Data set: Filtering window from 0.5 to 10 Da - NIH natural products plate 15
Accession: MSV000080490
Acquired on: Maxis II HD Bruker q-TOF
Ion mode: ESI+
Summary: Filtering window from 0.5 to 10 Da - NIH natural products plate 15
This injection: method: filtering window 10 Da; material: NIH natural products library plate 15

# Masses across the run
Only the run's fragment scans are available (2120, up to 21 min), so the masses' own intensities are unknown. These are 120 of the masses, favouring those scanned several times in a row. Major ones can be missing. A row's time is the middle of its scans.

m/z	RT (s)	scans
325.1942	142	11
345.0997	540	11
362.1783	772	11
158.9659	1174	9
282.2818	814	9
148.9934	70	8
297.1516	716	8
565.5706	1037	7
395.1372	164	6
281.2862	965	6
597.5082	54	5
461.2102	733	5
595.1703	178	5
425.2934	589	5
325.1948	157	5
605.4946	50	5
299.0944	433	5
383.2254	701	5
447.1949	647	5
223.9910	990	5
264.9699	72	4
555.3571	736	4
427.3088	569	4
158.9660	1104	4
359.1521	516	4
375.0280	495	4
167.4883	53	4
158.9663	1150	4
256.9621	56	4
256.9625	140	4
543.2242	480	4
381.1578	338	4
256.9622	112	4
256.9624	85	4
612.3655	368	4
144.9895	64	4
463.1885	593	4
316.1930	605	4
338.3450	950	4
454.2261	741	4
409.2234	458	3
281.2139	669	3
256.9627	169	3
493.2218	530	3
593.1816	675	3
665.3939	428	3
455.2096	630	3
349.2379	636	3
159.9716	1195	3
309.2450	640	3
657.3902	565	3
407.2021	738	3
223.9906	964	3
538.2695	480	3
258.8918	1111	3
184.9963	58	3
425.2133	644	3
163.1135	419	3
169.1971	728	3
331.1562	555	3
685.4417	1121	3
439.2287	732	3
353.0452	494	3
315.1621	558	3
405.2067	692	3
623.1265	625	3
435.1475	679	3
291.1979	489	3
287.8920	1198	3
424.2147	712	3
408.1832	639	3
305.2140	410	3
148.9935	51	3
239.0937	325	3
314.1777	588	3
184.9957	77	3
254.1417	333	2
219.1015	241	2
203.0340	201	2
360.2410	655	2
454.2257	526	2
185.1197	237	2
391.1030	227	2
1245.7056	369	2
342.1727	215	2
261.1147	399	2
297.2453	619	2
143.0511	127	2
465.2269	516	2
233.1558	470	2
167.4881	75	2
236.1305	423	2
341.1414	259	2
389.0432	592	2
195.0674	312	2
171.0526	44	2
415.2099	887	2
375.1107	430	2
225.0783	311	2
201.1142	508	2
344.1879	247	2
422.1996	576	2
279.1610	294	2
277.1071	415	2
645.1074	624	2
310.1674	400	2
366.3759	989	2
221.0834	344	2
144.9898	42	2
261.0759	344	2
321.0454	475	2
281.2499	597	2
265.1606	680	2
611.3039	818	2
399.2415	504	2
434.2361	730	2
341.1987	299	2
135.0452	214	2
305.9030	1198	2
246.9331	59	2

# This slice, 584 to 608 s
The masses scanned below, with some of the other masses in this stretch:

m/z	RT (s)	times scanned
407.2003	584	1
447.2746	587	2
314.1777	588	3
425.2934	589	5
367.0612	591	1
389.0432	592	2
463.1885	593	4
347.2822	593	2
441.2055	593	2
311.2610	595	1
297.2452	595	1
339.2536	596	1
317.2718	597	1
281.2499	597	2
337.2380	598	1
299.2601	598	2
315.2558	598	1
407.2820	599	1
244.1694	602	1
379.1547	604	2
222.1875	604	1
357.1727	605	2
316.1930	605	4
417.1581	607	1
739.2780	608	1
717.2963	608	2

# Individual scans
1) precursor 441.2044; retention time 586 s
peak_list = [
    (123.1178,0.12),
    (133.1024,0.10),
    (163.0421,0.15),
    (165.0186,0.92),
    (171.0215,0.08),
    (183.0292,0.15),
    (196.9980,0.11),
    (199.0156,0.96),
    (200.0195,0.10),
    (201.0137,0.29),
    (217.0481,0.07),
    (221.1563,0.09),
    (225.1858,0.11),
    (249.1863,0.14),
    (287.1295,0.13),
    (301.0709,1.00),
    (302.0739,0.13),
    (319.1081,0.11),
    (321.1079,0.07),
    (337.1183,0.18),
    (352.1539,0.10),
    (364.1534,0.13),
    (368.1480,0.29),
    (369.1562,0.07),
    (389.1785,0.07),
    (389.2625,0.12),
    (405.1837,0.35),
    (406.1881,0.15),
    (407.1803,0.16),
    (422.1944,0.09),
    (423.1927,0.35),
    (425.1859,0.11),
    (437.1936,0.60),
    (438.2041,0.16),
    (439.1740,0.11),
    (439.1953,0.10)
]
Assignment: Ion formula probably C23H34ClO6+. A better scan would help confirm this.

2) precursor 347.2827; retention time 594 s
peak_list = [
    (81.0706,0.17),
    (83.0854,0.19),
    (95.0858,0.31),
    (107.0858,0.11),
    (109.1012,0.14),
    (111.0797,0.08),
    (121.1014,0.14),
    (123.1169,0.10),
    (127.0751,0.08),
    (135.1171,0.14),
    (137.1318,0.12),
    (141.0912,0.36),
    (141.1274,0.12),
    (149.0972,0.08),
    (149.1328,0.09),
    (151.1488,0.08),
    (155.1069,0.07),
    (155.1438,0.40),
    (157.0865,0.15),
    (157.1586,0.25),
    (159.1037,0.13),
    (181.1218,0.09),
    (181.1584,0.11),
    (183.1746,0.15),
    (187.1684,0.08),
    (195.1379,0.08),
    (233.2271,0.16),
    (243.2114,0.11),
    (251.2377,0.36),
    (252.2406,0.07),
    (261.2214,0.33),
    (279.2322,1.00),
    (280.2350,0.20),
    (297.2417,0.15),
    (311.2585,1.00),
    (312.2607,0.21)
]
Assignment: C19H39O5+; most likely C19H38O5 as [M+H]+. No structure assigned. Likely class: Fatty Acyls.
Fragment ions:
  81.0706 C6H9+
  83.0854 C6H11+
  95.0858 C7H11+
  107.0858 C8H11+
  109.1012 C8H13+
  111.0797 C7H11O+
  121.1014 C9H13+
  123.1169 C9H15+
  127.0751 C7H11O2+
  135.1171 C10H15+
  137.1318 C10H17+
  141.0912 C8H13O2+
  141.1274 C9H17O+
  149.0972 C10H13O+
  149.1328 C11H17+
  151.1488 C11H19+
  155.1069 C9H15O2+
  155.1438 C10H19O+
  157.0865 C8H13O3+
  157.1586 C10H21O+
  181.1218 C11H17O2+
  181.1584 C12H21O+
  183.1746 C12H23O+
  233.2271 C17H29+
  243.2114 C18H27+
  251.2377 C17H31O+
  261.2214 C18H29O+
  279.2322 C18H31O2+
  297.2417 C18H33O3+
  311.2585 C19H35O3+ (2 H2O lost)

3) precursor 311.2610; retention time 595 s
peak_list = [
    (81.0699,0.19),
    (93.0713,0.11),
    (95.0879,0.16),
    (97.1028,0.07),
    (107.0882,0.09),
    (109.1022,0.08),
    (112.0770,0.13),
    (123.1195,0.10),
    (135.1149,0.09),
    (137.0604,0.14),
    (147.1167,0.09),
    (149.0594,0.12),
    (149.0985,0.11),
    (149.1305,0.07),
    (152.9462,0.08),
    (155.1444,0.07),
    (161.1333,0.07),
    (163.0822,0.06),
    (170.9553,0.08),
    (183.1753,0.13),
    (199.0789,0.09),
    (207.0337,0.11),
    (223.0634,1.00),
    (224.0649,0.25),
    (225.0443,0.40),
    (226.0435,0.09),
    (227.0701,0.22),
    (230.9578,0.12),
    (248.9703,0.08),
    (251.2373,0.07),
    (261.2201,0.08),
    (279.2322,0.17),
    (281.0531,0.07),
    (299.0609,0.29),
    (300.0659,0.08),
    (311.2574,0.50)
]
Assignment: Precursor loses CH4O to 279.2322. Small ions: 109.1022 C8H13+, 81.0699 C6H9+.

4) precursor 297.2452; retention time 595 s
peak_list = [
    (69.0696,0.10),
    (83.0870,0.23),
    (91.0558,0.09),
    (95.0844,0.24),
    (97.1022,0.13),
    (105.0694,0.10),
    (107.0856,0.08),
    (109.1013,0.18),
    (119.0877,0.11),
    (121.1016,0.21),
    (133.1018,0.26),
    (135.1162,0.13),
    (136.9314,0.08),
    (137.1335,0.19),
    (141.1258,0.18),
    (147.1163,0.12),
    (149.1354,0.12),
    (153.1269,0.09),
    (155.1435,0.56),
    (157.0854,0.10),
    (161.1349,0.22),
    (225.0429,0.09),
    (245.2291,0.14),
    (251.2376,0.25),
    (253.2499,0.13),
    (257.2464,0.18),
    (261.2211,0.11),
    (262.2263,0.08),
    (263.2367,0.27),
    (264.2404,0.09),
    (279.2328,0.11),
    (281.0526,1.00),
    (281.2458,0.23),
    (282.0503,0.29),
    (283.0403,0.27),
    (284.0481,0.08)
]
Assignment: The ion is C18H33O3+.

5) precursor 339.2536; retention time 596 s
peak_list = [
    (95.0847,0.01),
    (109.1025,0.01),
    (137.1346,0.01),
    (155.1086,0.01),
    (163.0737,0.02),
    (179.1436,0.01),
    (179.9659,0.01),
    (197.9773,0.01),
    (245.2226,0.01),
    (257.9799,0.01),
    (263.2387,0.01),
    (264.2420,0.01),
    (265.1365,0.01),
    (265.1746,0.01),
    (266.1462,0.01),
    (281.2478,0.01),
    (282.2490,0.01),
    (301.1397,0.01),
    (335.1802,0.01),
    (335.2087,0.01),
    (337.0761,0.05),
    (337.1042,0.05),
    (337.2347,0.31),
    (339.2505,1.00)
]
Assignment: The ion is C18H36NaO4+.

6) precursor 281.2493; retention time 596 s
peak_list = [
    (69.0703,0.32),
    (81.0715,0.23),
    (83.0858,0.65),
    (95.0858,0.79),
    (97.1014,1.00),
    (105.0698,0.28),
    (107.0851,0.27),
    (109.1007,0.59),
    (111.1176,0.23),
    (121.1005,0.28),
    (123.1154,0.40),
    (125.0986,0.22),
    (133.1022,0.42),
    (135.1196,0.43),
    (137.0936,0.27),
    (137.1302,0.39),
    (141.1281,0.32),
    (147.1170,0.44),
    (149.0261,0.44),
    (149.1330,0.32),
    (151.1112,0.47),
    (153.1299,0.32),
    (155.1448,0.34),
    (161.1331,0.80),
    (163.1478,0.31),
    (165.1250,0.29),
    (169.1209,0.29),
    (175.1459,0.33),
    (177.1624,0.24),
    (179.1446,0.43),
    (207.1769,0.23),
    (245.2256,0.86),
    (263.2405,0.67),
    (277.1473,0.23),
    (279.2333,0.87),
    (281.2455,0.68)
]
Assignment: Precursor loses 2 H2O to 245.2256. Tentative formulas, best first: C18H33O2+, score 0.86. Assuming C18H33O2+: assigned ions: 245.2256 C18H29+, 163.1478 C12H19+, 151.1112 C10H15O+, 149.1330 C11H17+, 147.1170 C11H15+, 141.1281 C9H17O+, 133.1022 C10H13+, 121.1005 C9H13+, 111.1176 C8H15+, 109.1007 C8H13+, 107.0851 C8H11+, 105.0698 C8H9+, 97.1014 C7H13+, 95.0858 C7H11+, 83.0858 C6H11+, 69.0703 C5H9+.

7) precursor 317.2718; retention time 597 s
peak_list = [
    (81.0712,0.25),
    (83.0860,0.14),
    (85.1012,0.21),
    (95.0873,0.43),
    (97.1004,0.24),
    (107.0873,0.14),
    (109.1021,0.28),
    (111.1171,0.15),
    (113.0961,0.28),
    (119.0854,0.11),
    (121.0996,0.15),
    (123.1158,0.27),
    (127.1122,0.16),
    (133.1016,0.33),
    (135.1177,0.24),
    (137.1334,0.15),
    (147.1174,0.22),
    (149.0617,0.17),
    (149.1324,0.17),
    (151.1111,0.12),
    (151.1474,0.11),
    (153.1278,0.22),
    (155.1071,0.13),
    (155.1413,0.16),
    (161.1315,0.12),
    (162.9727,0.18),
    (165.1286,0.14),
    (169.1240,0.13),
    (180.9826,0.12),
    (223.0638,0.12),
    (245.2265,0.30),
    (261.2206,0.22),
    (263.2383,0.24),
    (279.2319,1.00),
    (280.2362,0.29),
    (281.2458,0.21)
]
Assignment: C18H37O4+; most likely C18H36O4 as [M+H]+. No structure assigned.

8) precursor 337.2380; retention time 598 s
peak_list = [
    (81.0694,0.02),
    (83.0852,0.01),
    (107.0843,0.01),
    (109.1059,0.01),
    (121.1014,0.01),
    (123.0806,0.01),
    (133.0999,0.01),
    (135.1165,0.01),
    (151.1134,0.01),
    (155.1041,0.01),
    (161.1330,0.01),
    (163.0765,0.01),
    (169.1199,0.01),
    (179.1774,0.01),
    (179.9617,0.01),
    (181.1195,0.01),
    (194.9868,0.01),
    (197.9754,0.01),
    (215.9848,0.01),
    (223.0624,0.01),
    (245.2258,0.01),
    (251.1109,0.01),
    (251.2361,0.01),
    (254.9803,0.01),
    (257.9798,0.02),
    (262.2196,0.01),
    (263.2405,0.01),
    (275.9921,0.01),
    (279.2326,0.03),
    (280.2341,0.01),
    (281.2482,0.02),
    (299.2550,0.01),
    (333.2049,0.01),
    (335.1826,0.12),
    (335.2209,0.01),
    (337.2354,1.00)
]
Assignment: The ion is C18H34NaO4+. Another ion of the same compound would help confirm this.

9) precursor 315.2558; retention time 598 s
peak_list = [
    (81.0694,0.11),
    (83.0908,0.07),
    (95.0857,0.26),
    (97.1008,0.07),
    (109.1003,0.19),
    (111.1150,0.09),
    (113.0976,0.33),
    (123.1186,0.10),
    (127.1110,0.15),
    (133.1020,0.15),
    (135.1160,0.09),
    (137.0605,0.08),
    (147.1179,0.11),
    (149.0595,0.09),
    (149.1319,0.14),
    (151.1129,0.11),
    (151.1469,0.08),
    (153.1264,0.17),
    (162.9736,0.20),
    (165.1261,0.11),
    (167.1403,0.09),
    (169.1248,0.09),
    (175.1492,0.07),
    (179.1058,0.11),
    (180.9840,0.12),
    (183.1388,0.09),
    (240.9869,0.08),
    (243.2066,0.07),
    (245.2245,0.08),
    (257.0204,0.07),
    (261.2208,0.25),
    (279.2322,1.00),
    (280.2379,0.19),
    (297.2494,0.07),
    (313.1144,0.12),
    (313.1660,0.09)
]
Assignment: Ion formula probably C18H35O4+. Another ion of the same compound would help confirm this.
Fragment ions:
  81.0694 C6H9+
  95.0857 C7H11+
  97.1008 C7H13+
  127.1110 C8H15O+
  133.1020 C10H13+
  137.0605 C8H9O2+
  147.1179 C11H15+
  149.1319 C11H17+
  151.1129 C10H15O+
  183.1388 C11H19O2+
  261.2208 C18H29O+ (3 H2O lost)
  279.2322 C18H31O2+ (2 H2O lost)

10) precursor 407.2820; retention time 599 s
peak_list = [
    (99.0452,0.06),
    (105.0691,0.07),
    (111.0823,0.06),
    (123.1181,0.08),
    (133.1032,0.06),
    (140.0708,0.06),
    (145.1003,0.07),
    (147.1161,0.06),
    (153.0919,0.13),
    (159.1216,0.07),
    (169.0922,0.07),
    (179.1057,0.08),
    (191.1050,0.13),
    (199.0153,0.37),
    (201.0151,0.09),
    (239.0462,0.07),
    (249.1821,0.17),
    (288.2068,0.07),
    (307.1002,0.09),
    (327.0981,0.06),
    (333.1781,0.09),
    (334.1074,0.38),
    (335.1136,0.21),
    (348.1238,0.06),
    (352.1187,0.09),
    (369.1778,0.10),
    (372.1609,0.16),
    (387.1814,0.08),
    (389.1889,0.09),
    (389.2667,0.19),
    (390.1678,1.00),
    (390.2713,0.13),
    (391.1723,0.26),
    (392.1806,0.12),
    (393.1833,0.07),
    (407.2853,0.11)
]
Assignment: Ion formula probably C24H39O5+. Much of the strong signal is not assigned to this ion.

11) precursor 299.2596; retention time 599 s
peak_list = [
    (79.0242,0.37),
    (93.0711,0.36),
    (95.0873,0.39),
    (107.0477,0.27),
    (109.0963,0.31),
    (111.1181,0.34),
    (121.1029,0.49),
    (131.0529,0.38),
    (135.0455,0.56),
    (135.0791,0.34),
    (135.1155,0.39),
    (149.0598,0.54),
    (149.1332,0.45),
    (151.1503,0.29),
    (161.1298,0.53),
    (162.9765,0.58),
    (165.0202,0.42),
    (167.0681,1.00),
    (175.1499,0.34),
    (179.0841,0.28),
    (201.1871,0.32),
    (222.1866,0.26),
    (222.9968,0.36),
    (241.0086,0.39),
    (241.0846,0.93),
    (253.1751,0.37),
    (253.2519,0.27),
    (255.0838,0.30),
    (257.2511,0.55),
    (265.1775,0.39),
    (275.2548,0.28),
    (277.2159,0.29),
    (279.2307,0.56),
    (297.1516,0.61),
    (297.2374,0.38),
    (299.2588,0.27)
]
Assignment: Ion formula probably C18H35O3+. Much of the strong signal is not assigned to this ion.

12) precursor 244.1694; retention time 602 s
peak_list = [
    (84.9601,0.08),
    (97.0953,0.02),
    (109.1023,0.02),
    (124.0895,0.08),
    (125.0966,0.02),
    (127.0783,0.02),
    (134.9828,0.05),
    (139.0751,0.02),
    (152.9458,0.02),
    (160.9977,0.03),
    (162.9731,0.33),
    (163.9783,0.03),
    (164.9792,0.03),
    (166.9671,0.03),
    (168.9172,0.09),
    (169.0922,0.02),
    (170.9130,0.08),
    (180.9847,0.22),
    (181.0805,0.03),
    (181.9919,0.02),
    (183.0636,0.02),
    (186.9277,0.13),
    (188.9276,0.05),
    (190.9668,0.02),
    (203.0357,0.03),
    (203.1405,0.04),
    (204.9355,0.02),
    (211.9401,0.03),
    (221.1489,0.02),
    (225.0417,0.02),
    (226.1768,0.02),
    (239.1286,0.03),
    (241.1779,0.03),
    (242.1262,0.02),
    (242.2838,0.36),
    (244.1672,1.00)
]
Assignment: Ion formula probably C14H23NNaO+. Another ion of the same compound would help confirm this. Much of the strong signal is not assigned to this ion.

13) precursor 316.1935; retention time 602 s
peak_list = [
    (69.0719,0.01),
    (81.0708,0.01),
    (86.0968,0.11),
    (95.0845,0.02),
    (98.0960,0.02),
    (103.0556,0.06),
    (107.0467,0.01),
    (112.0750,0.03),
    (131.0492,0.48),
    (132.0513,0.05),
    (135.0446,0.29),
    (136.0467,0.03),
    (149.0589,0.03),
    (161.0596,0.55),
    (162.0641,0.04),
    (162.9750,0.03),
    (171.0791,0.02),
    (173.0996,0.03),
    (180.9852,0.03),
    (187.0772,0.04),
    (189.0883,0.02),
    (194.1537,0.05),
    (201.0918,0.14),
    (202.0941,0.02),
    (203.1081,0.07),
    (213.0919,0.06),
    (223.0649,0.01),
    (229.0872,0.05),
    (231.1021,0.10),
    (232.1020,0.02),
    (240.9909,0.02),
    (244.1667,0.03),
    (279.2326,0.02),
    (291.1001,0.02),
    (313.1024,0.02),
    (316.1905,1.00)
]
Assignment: C19H26NO3+; most likely C19H25NO3 as [M+H]+. No structure assigned. Likely class: Benzodioxoles.
Fragment ions:
  86.0968 C5H12N+
  112.0750 C6H10NO+
  131.0492 C9H7O+
  135.0446 C8H7O2+
  161.0596 C10H9O2+
  194.1537 C12H20NO+
  201.0918 C13H13O2+
  203.1081 C13H15O2+
  213.0919 C14H13O2+
  229.0872 C14H13O3+ (C5H13N lost)
  231.1021 C14H15O3+ (C5H11N lost)
  316.1905 C19H26NO3+ precursor
Candidates for C19H25NO3 [M+H]+, with the chance of each:
  CC(C)CCNC(=O)C=CCCC=Cc1ccc2c(c1)OCO2 (in silico), p=0.09
  piperettine, O=C(CCCCC=Cc1ccc2c(c1)OCO2)N1CCCCC1, p=0.05
  CCC(C)CNC(=O)C=CCCC=Cc1ccc2c(c1)OCO2 (in silico), p=0.04
  none of these, p=0.82

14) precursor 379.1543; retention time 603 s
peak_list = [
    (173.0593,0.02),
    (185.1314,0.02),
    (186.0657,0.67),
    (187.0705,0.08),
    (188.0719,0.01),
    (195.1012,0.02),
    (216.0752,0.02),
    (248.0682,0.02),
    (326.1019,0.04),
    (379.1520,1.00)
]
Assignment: Tentatively C=CCc1ccc(OC(C)C(=O)c2ccc(OC)c(OC)c2)c(OC)c1 (C21H24O5, [M+Na]+). Likely class: Organooxygen compounds.
Fragment ions:
  186.0657 C10H11NaO2+•
  379.1520 C21H24NaO5+ precursor
Candidates for C21H24O5 [M+Na]+, with the chance of each:
  C=CCc1ccc(OC(C)C(=O)c2ccc(OC)c(OC)c2)c(OC)c1, p=0.62
  none of these, p=0.38

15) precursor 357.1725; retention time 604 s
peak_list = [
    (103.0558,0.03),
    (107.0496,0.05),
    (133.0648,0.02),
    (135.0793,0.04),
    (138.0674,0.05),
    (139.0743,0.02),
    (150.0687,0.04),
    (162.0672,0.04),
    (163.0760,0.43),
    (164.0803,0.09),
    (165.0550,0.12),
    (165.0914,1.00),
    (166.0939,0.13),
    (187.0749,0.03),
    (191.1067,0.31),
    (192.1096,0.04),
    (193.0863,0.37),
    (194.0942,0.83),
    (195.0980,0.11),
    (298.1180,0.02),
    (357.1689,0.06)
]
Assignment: Appears at about the same time as scan 14, and the two masses fit one molecule, C21H24O5, as [M+Na]+ there and [M+H]+ here. Tentatively C=CCc1ccc(OC(C)C(=O)c2ccc(OC)c(OC)c2)c(OC)c1 (C21H24O5, [M+H]+). Likely class: Organooxygen compounds.
Fragment ions:
  107.0496 C7H7O+
  163.0760 C10H11O2+
  165.0550 C9H9O3+
  165.0914 C10H13O2+
  191.1067 C12H15O2+
  193.0863 C11H13O3+
  194.0942 C11H14O3+•
  357.1689 C21H25O5+ precursor
Candidates for C21H24O5 [M+H]+, with the chance of each:
  C=CCc1ccc(OC(C)C(=O)c2ccc(OC)c(OC)c2)c(OC)c1, p=0.56
  none of these, p=0.44

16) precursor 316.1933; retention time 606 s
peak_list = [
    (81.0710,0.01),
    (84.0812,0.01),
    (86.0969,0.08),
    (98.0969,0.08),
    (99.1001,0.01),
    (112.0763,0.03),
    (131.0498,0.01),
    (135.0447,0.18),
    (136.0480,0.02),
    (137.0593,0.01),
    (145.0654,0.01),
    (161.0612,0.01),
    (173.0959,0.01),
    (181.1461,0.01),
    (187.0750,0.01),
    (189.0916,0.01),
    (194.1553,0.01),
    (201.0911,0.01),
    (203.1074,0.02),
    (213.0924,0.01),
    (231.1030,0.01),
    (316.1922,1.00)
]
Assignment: C19H26NO3+; most likely C19H25NO3 as [M+H]+. No structure assigned. Likely class: Benzodioxoles.
Fragment ions:
  81.0710 C6H9+
  84.0812 C5H10N+
  86.0969 C5H12N+
  98.0969 C6H12N+
  112.0763 C6H10NO+
  131.0498 C9H7O+
  135.0447 C8H7O2+
  137.0593 C8H9O2+
  173.0959 C12H13O+
  189.0916 C12H13O2+
  194.1553 C12H20NO+
  203.1074 C13H15O2+
  231.1030 C14H15O3+ (C5H11N lost)
  316.1922 C19H26NO3+ precursor

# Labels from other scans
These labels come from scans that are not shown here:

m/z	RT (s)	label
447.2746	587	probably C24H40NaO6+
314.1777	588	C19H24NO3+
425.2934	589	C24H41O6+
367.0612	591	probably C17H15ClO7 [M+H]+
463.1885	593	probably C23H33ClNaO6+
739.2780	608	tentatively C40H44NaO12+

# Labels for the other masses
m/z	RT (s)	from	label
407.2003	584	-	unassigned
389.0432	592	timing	probably [M+Na]+ of the molecule that gives 367.0612 (C17H15ClO7)
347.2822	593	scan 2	probably C19H38O5 [M+H]+
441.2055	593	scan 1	tentatively C23H34ClO6+
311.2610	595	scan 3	unassigned
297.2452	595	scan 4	probably C18H33O3+
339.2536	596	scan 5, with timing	probably [M+Na]+ of the molecule that gives 317.2718 (C18H36O4)
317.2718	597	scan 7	probably C18H36O4 [M+H]+
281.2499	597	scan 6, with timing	probably [M+H-2H2O]+ of the molecule that gives 317.2718 (C18H36O4)
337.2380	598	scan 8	probably C18H34NaO4+
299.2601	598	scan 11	tentatively C18H35O3+ (the spectrum may be mixed)
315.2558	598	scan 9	tentatively C18H35O4+
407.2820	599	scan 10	tentatively C24H39O5+ (the spectrum may be mixed)
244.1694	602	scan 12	tentatively C14H23NNaO+ (the spectrum may be mixed)
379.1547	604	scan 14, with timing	probably [M+Na]+ of the molecule that gives 357.1727 (tentatively C=CCc1ccc(OC(C)C(=O)c2ccc(OC)c(OC)c2)c(OC)c1)
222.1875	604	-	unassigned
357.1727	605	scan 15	tentatively C=CCc1ccc(OC(C)C(=O)c2ccc(OC)c(OC)c2)c(OC)c1, C21H24O5 [M+H]+
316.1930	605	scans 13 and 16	probably C19H25NO3 [M+H]+
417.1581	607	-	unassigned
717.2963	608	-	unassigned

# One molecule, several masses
- At 591 s, 2 masses probably come from one molecule, C17H15ClO7: 367.0612 [M+H]+ and 389.0432 [M+Na]+.
- At 597 s, 3 masses probably come from one molecule, C18H36O4: 317.2718 [M+H]+, 339.2536 [M+Na]+ and 281.2499 [M+H-2H2O]+.
- At 605 s, 2 masses probably come from one molecule, tentatively C=CCc1ccc(OC(C)C(=O)c2ccc(OC)c(OC)c2)c(OC)c1 (C21H24O5): 357.1727 [M+H]+ and 379.1547 [M+Na]+.